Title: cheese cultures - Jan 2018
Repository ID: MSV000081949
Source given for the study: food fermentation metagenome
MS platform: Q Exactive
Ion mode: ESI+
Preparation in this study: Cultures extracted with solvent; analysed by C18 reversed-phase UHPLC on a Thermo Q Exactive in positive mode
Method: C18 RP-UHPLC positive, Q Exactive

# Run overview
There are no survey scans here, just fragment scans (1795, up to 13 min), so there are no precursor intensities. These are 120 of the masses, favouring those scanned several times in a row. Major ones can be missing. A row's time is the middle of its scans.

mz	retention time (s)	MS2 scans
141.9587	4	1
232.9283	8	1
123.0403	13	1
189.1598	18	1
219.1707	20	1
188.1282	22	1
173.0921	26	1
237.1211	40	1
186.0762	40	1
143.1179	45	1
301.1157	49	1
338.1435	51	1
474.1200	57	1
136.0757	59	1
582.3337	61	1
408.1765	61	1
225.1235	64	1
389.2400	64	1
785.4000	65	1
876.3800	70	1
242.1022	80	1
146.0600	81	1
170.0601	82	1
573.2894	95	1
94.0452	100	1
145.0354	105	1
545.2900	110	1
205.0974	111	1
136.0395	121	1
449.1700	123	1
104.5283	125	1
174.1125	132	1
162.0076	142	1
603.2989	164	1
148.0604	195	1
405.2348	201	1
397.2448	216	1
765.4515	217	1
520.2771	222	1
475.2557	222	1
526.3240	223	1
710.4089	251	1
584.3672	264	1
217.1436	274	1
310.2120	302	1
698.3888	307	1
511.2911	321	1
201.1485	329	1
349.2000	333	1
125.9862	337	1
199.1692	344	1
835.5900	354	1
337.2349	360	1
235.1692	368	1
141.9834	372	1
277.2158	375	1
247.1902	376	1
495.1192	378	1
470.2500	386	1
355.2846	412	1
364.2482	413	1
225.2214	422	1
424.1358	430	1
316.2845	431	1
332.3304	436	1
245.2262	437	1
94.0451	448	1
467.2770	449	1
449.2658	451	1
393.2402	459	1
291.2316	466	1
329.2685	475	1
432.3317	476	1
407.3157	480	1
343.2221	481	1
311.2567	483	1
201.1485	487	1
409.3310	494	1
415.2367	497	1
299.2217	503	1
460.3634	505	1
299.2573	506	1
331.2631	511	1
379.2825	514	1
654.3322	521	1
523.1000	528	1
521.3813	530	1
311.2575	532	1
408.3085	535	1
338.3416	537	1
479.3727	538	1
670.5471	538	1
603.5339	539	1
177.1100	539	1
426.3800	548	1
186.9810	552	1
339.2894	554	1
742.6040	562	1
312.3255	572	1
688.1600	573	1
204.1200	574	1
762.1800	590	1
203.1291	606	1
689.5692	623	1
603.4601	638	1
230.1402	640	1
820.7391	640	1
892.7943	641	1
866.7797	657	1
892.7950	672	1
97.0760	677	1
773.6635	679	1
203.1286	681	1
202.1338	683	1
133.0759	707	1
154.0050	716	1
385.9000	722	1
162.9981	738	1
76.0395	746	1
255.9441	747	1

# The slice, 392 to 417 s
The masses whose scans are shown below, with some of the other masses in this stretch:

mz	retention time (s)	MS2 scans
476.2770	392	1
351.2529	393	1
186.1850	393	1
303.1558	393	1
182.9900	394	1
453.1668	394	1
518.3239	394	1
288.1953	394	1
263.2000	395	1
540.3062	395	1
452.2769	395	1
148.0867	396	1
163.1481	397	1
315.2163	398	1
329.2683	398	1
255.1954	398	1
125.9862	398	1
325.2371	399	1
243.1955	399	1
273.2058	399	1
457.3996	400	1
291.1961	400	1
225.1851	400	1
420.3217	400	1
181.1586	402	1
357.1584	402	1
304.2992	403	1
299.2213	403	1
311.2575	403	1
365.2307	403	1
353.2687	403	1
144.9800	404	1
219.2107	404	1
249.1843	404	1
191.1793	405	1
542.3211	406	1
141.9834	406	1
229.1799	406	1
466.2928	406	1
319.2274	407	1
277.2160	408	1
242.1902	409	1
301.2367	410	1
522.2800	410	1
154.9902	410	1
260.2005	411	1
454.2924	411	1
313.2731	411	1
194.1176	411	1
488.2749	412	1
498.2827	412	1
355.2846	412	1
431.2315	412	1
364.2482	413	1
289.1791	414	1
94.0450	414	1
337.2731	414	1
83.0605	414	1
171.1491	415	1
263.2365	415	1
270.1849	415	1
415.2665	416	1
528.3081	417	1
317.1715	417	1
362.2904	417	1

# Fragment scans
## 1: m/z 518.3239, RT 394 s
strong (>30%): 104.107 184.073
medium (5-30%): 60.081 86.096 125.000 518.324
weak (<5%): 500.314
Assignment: lysophosphatidylcholine; LPC 18:3; C26H48NO7P; [M+H]+.
Peaks:
518.324: C26H49NO7P+ (precursor)
184.073: C5H15NO4P+
125.000: C2H6O4P+
104.107: C5H14NO+
86.096: C5H12N+
60.081: C3H10N+

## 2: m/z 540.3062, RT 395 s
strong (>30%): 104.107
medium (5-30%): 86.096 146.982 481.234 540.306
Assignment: Appears at about the same time as scan 1, and together they fit one molecule, C26H48NO7P, as [M+H]+ there and [M+Na]+ here. That would make the ion C26H48NNaO7P+.
Peaks:
540.306: C26H48NNaO7P+ (precursor)
481.234: C23H39NaO7P+ loss of C3H9N
146.982: C2H5NaO4P+
104.107: C5H14NO+
86.096: C5H12N+

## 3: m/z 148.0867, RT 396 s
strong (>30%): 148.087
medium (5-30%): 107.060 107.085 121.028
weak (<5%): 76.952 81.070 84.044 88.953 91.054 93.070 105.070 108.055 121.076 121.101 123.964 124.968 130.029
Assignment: Ion formula C8H10N3+; adduct and structure open. A better scan would help confirm this.

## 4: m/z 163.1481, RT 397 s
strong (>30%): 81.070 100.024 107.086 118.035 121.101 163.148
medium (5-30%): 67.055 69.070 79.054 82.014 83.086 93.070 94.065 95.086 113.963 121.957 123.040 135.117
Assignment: Ion formula C12H19+; adduct and structure open. (p = 0.98).
Peaks:
163.148: C12H19+ (precursor)
135.117: C10H15+ loss of C2H4
121.101: C9H13+ loss of C3H6
107.086: C8H11+ loss of C4H8
95.086: C7H11+ loss of C5H8
93.070: C7H9+ loss of C5H10
83.086: C6H11+ loss of C6H8
81.070: C6H9+ loss of C6H10
79.054: C6H7+ loss of C6H12
69.070: C5H9+ loss of C7H10
67.055: C5H7+ loss of C7H12

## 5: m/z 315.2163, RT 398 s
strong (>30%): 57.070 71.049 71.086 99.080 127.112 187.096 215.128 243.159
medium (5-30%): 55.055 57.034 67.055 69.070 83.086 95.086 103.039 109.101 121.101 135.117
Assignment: Best ion formula, uncertain: C17H31O5+. (p = 0.75).
Peaks:
243.159: C13H23O4+ loss of C4H8O
215.128: C11H19O4+ loss of C6H12O
187.096: C9H15O4+ loss of C8H16O
135.117: C10H15+ loss of C7H16O5
127.112: C8H15O+ loss of C9H16O4
121.101: C9H13+ loss of C8H18O5
109.101: C8H13+
103.039: C4H7O3+
99.080: C6H11O+
95.086: C7H11+
83.086: C6H11+
71.086: C5H11+
71.049: C4H7O+
69.070: C5H9+
67.055: C5H7+
57.070: C4H9+
57.034: C3H5O+
55.055: C4H7+

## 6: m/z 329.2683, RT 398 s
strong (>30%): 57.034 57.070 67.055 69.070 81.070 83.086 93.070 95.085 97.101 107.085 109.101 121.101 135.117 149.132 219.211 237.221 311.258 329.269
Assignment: [M+H]+ of MG 16:1, C19H36O4. (p = 0.98).
Peaks:
329.269: C19H37O4+ (precursor)
311.258: C19H35O3+ loss of H2O
237.221: C16H29O+ loss of C3H8O3
219.211: C16H27+
149.132: C11H17+
135.117: C10H15+
121.101: C9H13+
109.101: C8H13+
107.085: C8H11+
97.101: C7H13+
95.085: C7H11+
93.070: C7H9+
83.086: C6H11+
81.070: C6H9+
69.070: C5H9+
67.055: C5H7+
57.070: C4H9+
57.034: C3H5O+

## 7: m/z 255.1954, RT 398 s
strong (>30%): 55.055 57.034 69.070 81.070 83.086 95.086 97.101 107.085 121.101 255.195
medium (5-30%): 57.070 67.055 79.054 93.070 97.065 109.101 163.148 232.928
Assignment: [M+H-H2O]+ of C15H28O4; a weak lead is 14-methoxy-14-oxotetradecanoic acid, COC(=O)CCCCCCCCCCCCC(=O)O or something close to it. (p = 0.51).
Chance of each structure for C15H28O4 [M+H-H2O]+:
37% 14-methoxy-14-oxotetradecanoic acid, COC(=O)CCCCCCCCCCCCC(=O)O
63% other
Peaks:
255.195: C15H27O3+ (precursor)
163.148: C12H19+ loss of C3H8O3
121.101: C9H13+ loss of C6H14O3
109.101: C8H13+ loss of C7H14O3
107.085: C8H11+ loss of C7H16O3
97.101: C7H13+ loss of C8H14O3
97.065: C6H9O+ loss of C9H18O2
95.086: C7H11+ loss of C8H16O3
93.070: C7H9+ loss of C8H18O3
83.086: C6H11+ loss of C9H16O3
81.070: C6H9+ loss of C9H18O3
79.054: C6H7+ loss of C9H20O3
69.070: C5H9+ loss of C10H18O3
67.055: C5H7+ loss of C10H20O3
57.070: C4H9+ loss of C11H18O3
57.034: C3H5O+ loss of C12H22O2
55.055: C4H7+

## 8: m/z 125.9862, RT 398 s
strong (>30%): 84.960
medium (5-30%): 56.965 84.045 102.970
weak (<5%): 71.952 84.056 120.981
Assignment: Probably not a sample metabolite as such: calcium adduct ion, CaC3H4NO2+. (p = 0.65)

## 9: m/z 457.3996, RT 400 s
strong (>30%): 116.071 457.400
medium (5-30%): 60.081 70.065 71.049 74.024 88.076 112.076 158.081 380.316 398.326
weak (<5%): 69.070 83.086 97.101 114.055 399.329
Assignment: Losses from the precursor: C3H9N to 398.326. Candidate ion formulas, none certain: C26H53N2O4+ 0.65. If right, neutral C26H52N2O4, [M+H]+. Assuming C26H53N2O4+: assigned ions: 398.326 C23H44NO4+, 380.316 C23H42NO3+, 158.081 C7H12NO3+, 116.071 C5H10NO2+, 114.055 C5H8NO2+, 112.076 C6H10NO+, 97.101 C7H13+, 88.076 C4H10NO+, 74.024 C2H4NO2+, 71.049 C4H7O+, 70.065 C4H8N+, 60.081 C3H10N+. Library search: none.

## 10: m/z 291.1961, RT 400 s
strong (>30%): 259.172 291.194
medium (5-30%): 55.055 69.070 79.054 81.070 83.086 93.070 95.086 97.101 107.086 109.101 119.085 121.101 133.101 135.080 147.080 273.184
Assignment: Best ion formula, uncertain: C18H27O3+. A better scan would help confirm this. (p = 0.87).
Peaks:
291.194: C18H27O3+ (precursor)
273.184: C18H25O2+ loss of H2O
147.080: C10H11O+ loss of C8H16O2
135.080: C9H11O+ loss of C9H16O2
133.101: C10H13+ loss of C8H14O3
121.101: C9H13+ loss of C9H14O3
119.085: C9H11+ loss of C9H16O3
109.101: C8H13+ loss of C10H14O3
107.086: C8H11+ loss of C10H16O3
97.101: C7H13+ loss of C11H14O3
95.086: C7H11+ loss of C11H16O3
93.070: C7H9+ loss of C11H18O3
83.086: C6H11+
81.070: C6H9+
79.054: C6H7+
69.070: C5H9+
55.055: C4H7+

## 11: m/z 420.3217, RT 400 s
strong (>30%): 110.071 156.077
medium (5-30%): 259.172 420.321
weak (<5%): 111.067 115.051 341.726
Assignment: A weak lead: FA 18:1 amide of histidine, C24H41N3O3, [M+H]+. (p = 0.59).
Peaks:
420.321: C24H42N3O3+ (precursor)
156.077: C6H10N3O2+
110.071: C5H8N3+

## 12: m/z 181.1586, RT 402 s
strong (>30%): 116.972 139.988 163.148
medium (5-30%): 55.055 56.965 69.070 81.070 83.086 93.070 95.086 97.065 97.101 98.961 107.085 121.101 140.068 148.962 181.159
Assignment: Ion formula C12H21O+; adduct and structure open. Much of the strong signal is not assigned to this ion.

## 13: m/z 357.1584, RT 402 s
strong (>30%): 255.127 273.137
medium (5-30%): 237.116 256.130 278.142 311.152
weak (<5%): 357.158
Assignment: Losses from the precursor: CH2O2 to 311.152. Candidate ion formulas, none certain: C15H25N4O4S+ 0.12. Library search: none.

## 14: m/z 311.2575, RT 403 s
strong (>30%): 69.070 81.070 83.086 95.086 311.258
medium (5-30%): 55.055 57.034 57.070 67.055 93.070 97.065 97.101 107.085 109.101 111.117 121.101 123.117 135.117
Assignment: Comes out with scan 6, and the two masses fit one molecule, C19H36O4, as [M+H]+ there and [M+H-H2O]+ here. So this ion is probably C19H35O3+.
Peaks:
311.258: C19H35O3+ (precursor)
135.117: C10H15+ loss of C9H20O3
123.117: C9H15+ loss of C10H20O3
121.101: C9H13+ loss of C10H22O3
111.117: C8H15+
109.101: C8H13+
107.085: C8H11+
97.101: C7H13+
97.065: C6H9O+
95.086: C7H11+
93.070: C7H9+
83.086: C6H11+
81.070: C6H9+
69.070: C5H9+
67.055: C5H7+
57.070: C4H9+
57.034: C3H5O+
55.055: C4H7+

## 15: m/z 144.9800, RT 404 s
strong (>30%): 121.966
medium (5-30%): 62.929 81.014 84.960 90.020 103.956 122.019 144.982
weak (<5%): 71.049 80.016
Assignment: Likely inorganic or metal-containing ion. A better scan would help confirm this. (p = 0.78)

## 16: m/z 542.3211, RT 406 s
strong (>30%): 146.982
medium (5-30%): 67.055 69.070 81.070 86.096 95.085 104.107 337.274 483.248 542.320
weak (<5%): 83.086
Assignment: Probably LPC 18:2, C26H50NO7P, as [M+Na]+. (p = 0.84).
Peaks:
542.320: C26H50NNaO7P+ (precursor)
483.248: C23H41NaO7P+ loss of C3H9N
337.274: C21H37O3+
146.982: C2H5NaO4P+
104.107: C5H14NO+
95.085: C7H11+
86.096: C5H12N+
81.070: C6H9+
69.070: C5H9+
67.055: C5H7+

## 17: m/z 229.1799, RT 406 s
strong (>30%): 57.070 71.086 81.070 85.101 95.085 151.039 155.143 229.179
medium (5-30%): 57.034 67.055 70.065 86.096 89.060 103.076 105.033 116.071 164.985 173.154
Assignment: Small ions: 173.154 C10H21O2+, 155.143 C10H19O+, 103.076 C5H11O2+, 95.085 C7H11+, 89.060 C4H9O2+, 85.101 C6H13+, 81.070 C6H9+, 71.086 C5H11+, 67.055 C5H7+, 57.070 C4H9+, 57.034 C3H5O+. No confident formula. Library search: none.

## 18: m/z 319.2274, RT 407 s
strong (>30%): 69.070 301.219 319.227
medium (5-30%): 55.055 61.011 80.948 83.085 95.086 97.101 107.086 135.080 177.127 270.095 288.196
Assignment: Best ion formula, uncertain: C20H31O3+.

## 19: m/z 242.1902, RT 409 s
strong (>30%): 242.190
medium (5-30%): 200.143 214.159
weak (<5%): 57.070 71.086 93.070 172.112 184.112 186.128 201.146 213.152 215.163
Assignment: Ion formula C17H24N+; adduct and structure open. (p = 0.99).
Peaks:
242.190: C17H24N+ (precursor)
214.159: C15H20N+ loss of C2H4
200.143: C14H18N+ loss of C3H6
186.128: C13H16N+ loss of C4H8
184.112: C13H14N+ loss of C4H10
172.112: C12H14N+ loss of C5H10
71.086: C5H11+ loss of C12H13N
57.070: C4H9+ loss of C13H15N

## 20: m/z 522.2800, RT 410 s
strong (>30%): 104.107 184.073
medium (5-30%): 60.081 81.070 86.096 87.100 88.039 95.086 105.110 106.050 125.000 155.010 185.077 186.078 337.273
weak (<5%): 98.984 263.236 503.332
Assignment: A weak lead: LPS 18:2, C24H44NO9P, [M+H]+. (p = 0.68).
Peaks:
337.273: C21H37O3+ loss of C3H8NO6P
184.073: C5H15NO4P+
155.010: C3H8O5P+
125.000: C2H6O4P+
106.050: C3H8NO3+
104.107: C5H14NO+
98.984: H4O4P+
95.086: C7H11+
88.039: C3H6NO2+
86.096: C5H12N+
81.070: C6H9+
60.081: C3H10N+

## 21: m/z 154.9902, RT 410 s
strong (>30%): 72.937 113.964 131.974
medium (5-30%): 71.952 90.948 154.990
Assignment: Likely inorganic or metal-containing ion. (p = 0.80)

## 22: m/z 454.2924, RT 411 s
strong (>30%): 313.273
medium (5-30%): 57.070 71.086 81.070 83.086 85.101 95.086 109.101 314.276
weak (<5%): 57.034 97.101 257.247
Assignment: lysophosphatidylethanolamine; LPE 16:0; C21H44NO7P; [M+H]+.
Peaks:
313.273: C19H37O3+ loss of C2H8NO4P
109.101: C8H13+
95.086: C7H11+
85.101: C6H13+
83.086: C6H11+
81.070: C6H9+
71.086: C5H11+
57.070: C4H9+
57.034: C3H5O+

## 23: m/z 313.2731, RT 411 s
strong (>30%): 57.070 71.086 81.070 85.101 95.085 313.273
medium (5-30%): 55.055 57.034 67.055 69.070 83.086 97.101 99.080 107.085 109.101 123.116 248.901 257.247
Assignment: Ion formula C19H37O3+; adduct and structure open. (p = 1.00). Likely class: Glycerolipids. Possibly formed in the source.
Peaks:
313.273: C19H37O3+ (precursor)
257.247: C16H33O2+ loss of C3H4O
123.116: C9H15+ loss of C10H22O3
109.101: C8H13+
107.085: C8H11+
99.080: C6H11O+
97.101: C7H13+
95.085: C7H11+
85.101: C6H13+
83.086: C6H11+
81.070: C6H9+
71.086: C5H11+
69.070: C5H9+
67.055: C5H7+
57.070: C4H9+
57.034: C3H5O+
55.055: C4H7+

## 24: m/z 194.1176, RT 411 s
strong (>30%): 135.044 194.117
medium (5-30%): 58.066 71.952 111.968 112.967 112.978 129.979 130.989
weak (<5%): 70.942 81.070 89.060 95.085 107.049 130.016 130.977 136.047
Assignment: Likely formula C11H16NO2 ([M]+, ion C11H16NO2+).

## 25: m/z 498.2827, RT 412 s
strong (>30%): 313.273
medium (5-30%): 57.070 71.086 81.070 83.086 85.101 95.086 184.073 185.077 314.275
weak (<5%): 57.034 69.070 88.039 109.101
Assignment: Probably LPS 16:0, C22H44NO9P, as [M+H]+. (p = 0.74).
Peaks:
313.273: C19H37O3+ loss of C3H8NO6P
184.073: C5H15NO4P+
109.101: C8H13+
95.086: C7H11+
88.039: C3H6NO2+
85.101: C6H13+
83.086: C6H11+
81.070: C6H9+
71.086: C5H11+
57.070: C4H9+

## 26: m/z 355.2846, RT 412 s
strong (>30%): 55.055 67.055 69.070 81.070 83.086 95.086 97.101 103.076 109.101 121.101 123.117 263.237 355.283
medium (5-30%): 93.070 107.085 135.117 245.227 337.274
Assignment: Likely formula C21H38O4 ([M+H]+, ion C21H39O4+). (p = 0.95).
Peaks:
355.283: C21H39O4+ (precursor)
337.274: C21H37O3+ loss of H2O
263.237: C18H31O+ loss of C3H8O3
245.227: C18H29+
135.117: C10H15+
123.117: C9H15+
121.101: C9H13+
109.101: C8H13+
107.085: C8H11+
103.076: C5H11O2+
97.101: C7H13+
95.086: C7H11+
93.070: C7H9+
83.086: C6H11+
81.070: C6H9+
69.070: C5H9+
67.055: C5H7+
55.055: C4H7+

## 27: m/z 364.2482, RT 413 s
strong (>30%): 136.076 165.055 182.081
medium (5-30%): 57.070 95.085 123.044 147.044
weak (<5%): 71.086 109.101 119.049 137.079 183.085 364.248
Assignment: Neutral formula C21H33NO4 ([M+H]+); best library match N-Dodecanoyl-L-Tyrosine, SMILES c1cc(CC(NC(=O)CCCCCCCCCCC)C(=O)O)ccc1O. Branching and double-bond position are not determined by this spectrum.
Peaks:
364.248: C21H34NO4+ (precursor)
182.081: C9H12NO3+ loss of C12H22O
165.055: C9H9O3+ loss of C12H25NO
147.044: C9H7O2+
136.076: C8H10NO+
123.044: C7H7O2+
119.049: C8H7O+
109.101: C8H13+
95.085: C7H11+
71.086: C5H11+
57.070: C4H9+

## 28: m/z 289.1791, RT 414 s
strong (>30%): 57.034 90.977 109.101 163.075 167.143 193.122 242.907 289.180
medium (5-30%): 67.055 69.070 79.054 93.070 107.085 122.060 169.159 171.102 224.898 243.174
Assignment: Best ion formula, uncertain: C18H25O3+. A better scan would help confirm this. (p = 0.86).
Peaks:
289.180: C18H25O3+ (precursor)
243.174: C17H23O+ loss of CH2O2
193.122: C12H17O2+ loss of C6H8O
171.102: C9H15O3+ loss of C9H10
169.159: C11H21O+ loss of C7H4O2
167.143: C11H19O+ loss of C7H6O2
163.075: C10H11O2+ loss of C8H14O
109.101: C8H13+ loss of C10H12O3
107.085: C8H11+ loss of C10H14O3
93.070: C7H9+ loss of C11H16O3
79.054: C6H7+
69.070: C5H9+
67.055: C5H7+
57.034: C3H5O+

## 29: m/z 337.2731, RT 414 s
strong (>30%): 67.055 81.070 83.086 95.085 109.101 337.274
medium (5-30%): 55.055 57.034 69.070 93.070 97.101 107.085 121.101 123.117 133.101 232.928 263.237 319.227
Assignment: Elutes with scan 26, and together they fit one molecule, C21H38O4, as [M+H]+ there and [M+H-H2O]+ here. [M+H-H2O]+ of MG 18:2, C21H38O4. (p = 0.90).
Peaks:
337.274: C21H37O3+ (precursor)
263.237: C18H31O+ loss of C3H6O2
133.101: C10H13+
123.117: C9H15+
121.101: C9H13+
109.101: C8H13+
107.085: C8H11+
97.101: C7H13+
95.085: C7H11+
93.070: C7H9+
83.086: C6H11+
81.070: C6H9+
69.070: C5H9+
67.055: C5H7+
57.034: C3H5O+
55.055: C4H7+

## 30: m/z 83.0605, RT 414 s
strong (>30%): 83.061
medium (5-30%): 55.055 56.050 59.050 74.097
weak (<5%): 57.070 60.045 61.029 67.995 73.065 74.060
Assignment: Best ion formula, uncertain: C4H7N2+.

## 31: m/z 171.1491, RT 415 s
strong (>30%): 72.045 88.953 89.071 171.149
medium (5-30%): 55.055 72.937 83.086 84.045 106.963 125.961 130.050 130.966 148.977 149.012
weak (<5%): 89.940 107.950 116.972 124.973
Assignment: Ion formula C9H19N2O+; adduct and structure open. (p = 0.96).
Chance of each structure for C9H18N2O [M+H]+:
38% 3-Cyclohexyl-1,1-dimethylurea, CN(C)C(=O)NC1CCCCC1
62% other
Peaks:
171.149: C9H19N2O+ (precursor)
89.071: C3H9N2O+ loss of C6H10
84.045: C4H6NO+ loss of C5H13N
83.086: C6H11+ loss of C3H8N2O
72.045: C3H6NO+ loss of C6H13N
55.055: C4H7+ loss of C5H12N2O

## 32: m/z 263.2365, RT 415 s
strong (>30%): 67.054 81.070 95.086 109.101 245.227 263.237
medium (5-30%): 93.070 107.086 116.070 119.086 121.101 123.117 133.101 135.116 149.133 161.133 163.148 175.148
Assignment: Ion formula C18H31O+; adduct and structure open. (p = 1.00). Likely class: Fatty Acyls.
Peaks:
263.237: C18H31O+ (precursor)
245.227: C18H29+ loss of H2O
175.148: C13H19+ loss of C5H12O
163.148: C12H19+ loss of C6H12O
161.133: C12H17+ loss of C6H14O
149.133: C11H17+ loss of C7H14O
135.116: C10H15+ loss of C8H16O
133.101: C10H13+ loss of C8H18O
123.117: C9H15+ loss of C9H16O
121.101: C9H13+ loss of C9H18O
119.086: C9H11+ loss of C9H20O
109.101: C8H13+ loss of C10H18O
107.086: C8H11+ loss of C10H20O
95.086: C7H11+ loss of C11H20O
93.070: C7H9+ loss of C11H22O
81.070: C6H9+ loss of C12H22O
67.054: C5H7+ loss of C13H24O

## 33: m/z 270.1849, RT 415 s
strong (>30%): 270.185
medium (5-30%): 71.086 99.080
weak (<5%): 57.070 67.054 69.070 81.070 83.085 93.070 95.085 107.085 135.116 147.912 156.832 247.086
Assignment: Best ion formula, uncertain: C18H24NO+. (p = 0.87).
Peaks:
270.185: C18H24NO+ (precursor)
135.116: C10H15+ loss of C8H9NO
107.085: C8H11+ loss of C10H13NO
99.080: C6H11O+ loss of C12H13N
95.085: C7H11+ loss of C11H13NO
93.070: C7H9+ loss of C11H15NO
83.085: C6H11+ loss of C12H13NO
81.070: C6H9+ loss of C12H15NO
71.086: C5H11+ loss of C13H13NO
69.070: C5H9+
67.054: C5H7+
57.070: C4H9+

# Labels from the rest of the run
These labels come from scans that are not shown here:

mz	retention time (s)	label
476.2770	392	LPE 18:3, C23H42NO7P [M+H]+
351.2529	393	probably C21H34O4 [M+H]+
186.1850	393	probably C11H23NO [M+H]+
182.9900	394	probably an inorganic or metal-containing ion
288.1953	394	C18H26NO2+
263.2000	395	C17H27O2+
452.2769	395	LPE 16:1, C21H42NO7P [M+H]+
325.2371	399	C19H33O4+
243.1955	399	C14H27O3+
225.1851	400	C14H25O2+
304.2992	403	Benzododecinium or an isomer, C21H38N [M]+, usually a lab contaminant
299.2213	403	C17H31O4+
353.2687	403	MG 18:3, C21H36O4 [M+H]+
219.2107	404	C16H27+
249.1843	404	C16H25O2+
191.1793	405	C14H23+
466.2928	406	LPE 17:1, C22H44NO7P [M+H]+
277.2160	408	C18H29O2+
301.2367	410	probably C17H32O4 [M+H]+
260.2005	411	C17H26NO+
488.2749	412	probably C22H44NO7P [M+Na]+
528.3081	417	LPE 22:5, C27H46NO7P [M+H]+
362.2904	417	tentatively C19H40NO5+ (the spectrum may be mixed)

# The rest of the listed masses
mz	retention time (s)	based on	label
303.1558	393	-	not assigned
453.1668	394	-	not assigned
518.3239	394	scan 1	LPC 18:3, C26H48NO7P [M+H]+
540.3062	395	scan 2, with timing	probably [M+Na]+ of the molecule that gives 518.3239 (LPC 18:3)
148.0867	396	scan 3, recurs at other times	probably C8H10N3+ (perhaps background, or a peak's tail)
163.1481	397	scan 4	C12H19+
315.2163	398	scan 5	tentatively C17H31O5+
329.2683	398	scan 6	MG 16:1, C19H36O4 [M+H]+
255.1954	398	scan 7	tentatively 14-methoxy-14-oxotetradecanoic acid or an isomer, C15H28O4 [M+H-H2O]+
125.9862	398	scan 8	probably a calcium adduct ion
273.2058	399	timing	probably [M+H]+ of the molecule that gives 255.1954 (tentatively 14-methoxy-14-oxotetradecanoic acid or an isomer)
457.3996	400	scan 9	not assigned
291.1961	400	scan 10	tentatively C18H27O3+
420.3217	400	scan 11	tentatively FA 18:1 amide of histidine, C24H41N3O3 [M+H]+
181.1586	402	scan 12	probably C12H21O+ (the spectrum may be mixed)
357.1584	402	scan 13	not assigned
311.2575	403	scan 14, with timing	probably [M+H-H2O]+ of the molecule that gives 329.2683 (MG 16:1)
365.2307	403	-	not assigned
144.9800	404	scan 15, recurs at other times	probably an inorganic or metal-containing ion (perhaps background, or a peak's tail)
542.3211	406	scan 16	likely LPC 18:2, C26H50NO7P [M+Na]+
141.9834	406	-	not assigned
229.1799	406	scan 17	not assigned
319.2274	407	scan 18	tentatively C20H31O3+
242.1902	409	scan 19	C17H24N+
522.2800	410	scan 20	tentatively LPS 18:2, C24H44NO9P [M+H]+
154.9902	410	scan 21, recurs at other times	probably an inorganic or metal-containing ion (perhaps background, or a peak's tail)
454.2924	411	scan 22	LPE 16:0, C21H44NO7P [M+H]+
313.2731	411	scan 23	C19H37O3+
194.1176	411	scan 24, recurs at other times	probably C11H16NO2 [M]+ (perhaps background, or a peak's tail)
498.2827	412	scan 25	likely LPS 16:0, C22H44NO9P [M+H]+
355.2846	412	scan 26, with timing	probably [M+H]+ of the molecule that gives 337.2731 (MG 18:2)
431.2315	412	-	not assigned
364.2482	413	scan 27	putatively N-Dodecanoyl-L-Tyrosine or an isomer, C21H33NO4 [M+H]+
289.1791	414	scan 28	tentatively C18H25O3+
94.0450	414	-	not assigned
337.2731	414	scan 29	MG 18:2, C21H38O4 [M+H-H2O]+
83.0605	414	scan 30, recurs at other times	tentatively C4H7N2+ (perhaps background, or a peak's tail)
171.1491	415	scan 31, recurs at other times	C9H19N2O+ (perhaps background, or a peak's tail)
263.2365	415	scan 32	C18H31O+
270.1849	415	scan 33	tentatively C18H24NO+
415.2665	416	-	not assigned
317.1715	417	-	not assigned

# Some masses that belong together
- At 394 s, 2 masses probably come from one molecule, LPC 18:3 (C26H48NO7P): 518.3239 [M+H]+ and 540.3062 [M+Na]+.
- At 398 s, 2 masses probably come from one molecule, MG 16:1 (C19H36O4): 329.2683 [M+H]+ and 311.2575 [M+H-H2O]+.
- At 398 s, 2 masses probably come from one molecule, tentatively 14-methoxy-14-oxotetradecanoic acid or an isomer (C15H28O4): 255.1954 [M+H-H2O]+ and 273.2058 [M+H]+.
- At 414 s, 2 masses probably come from one molecule, MG 18:2 (C21H38O4): 337.2731 [M+H-H2O]+ and 355.2846 [M+H]+.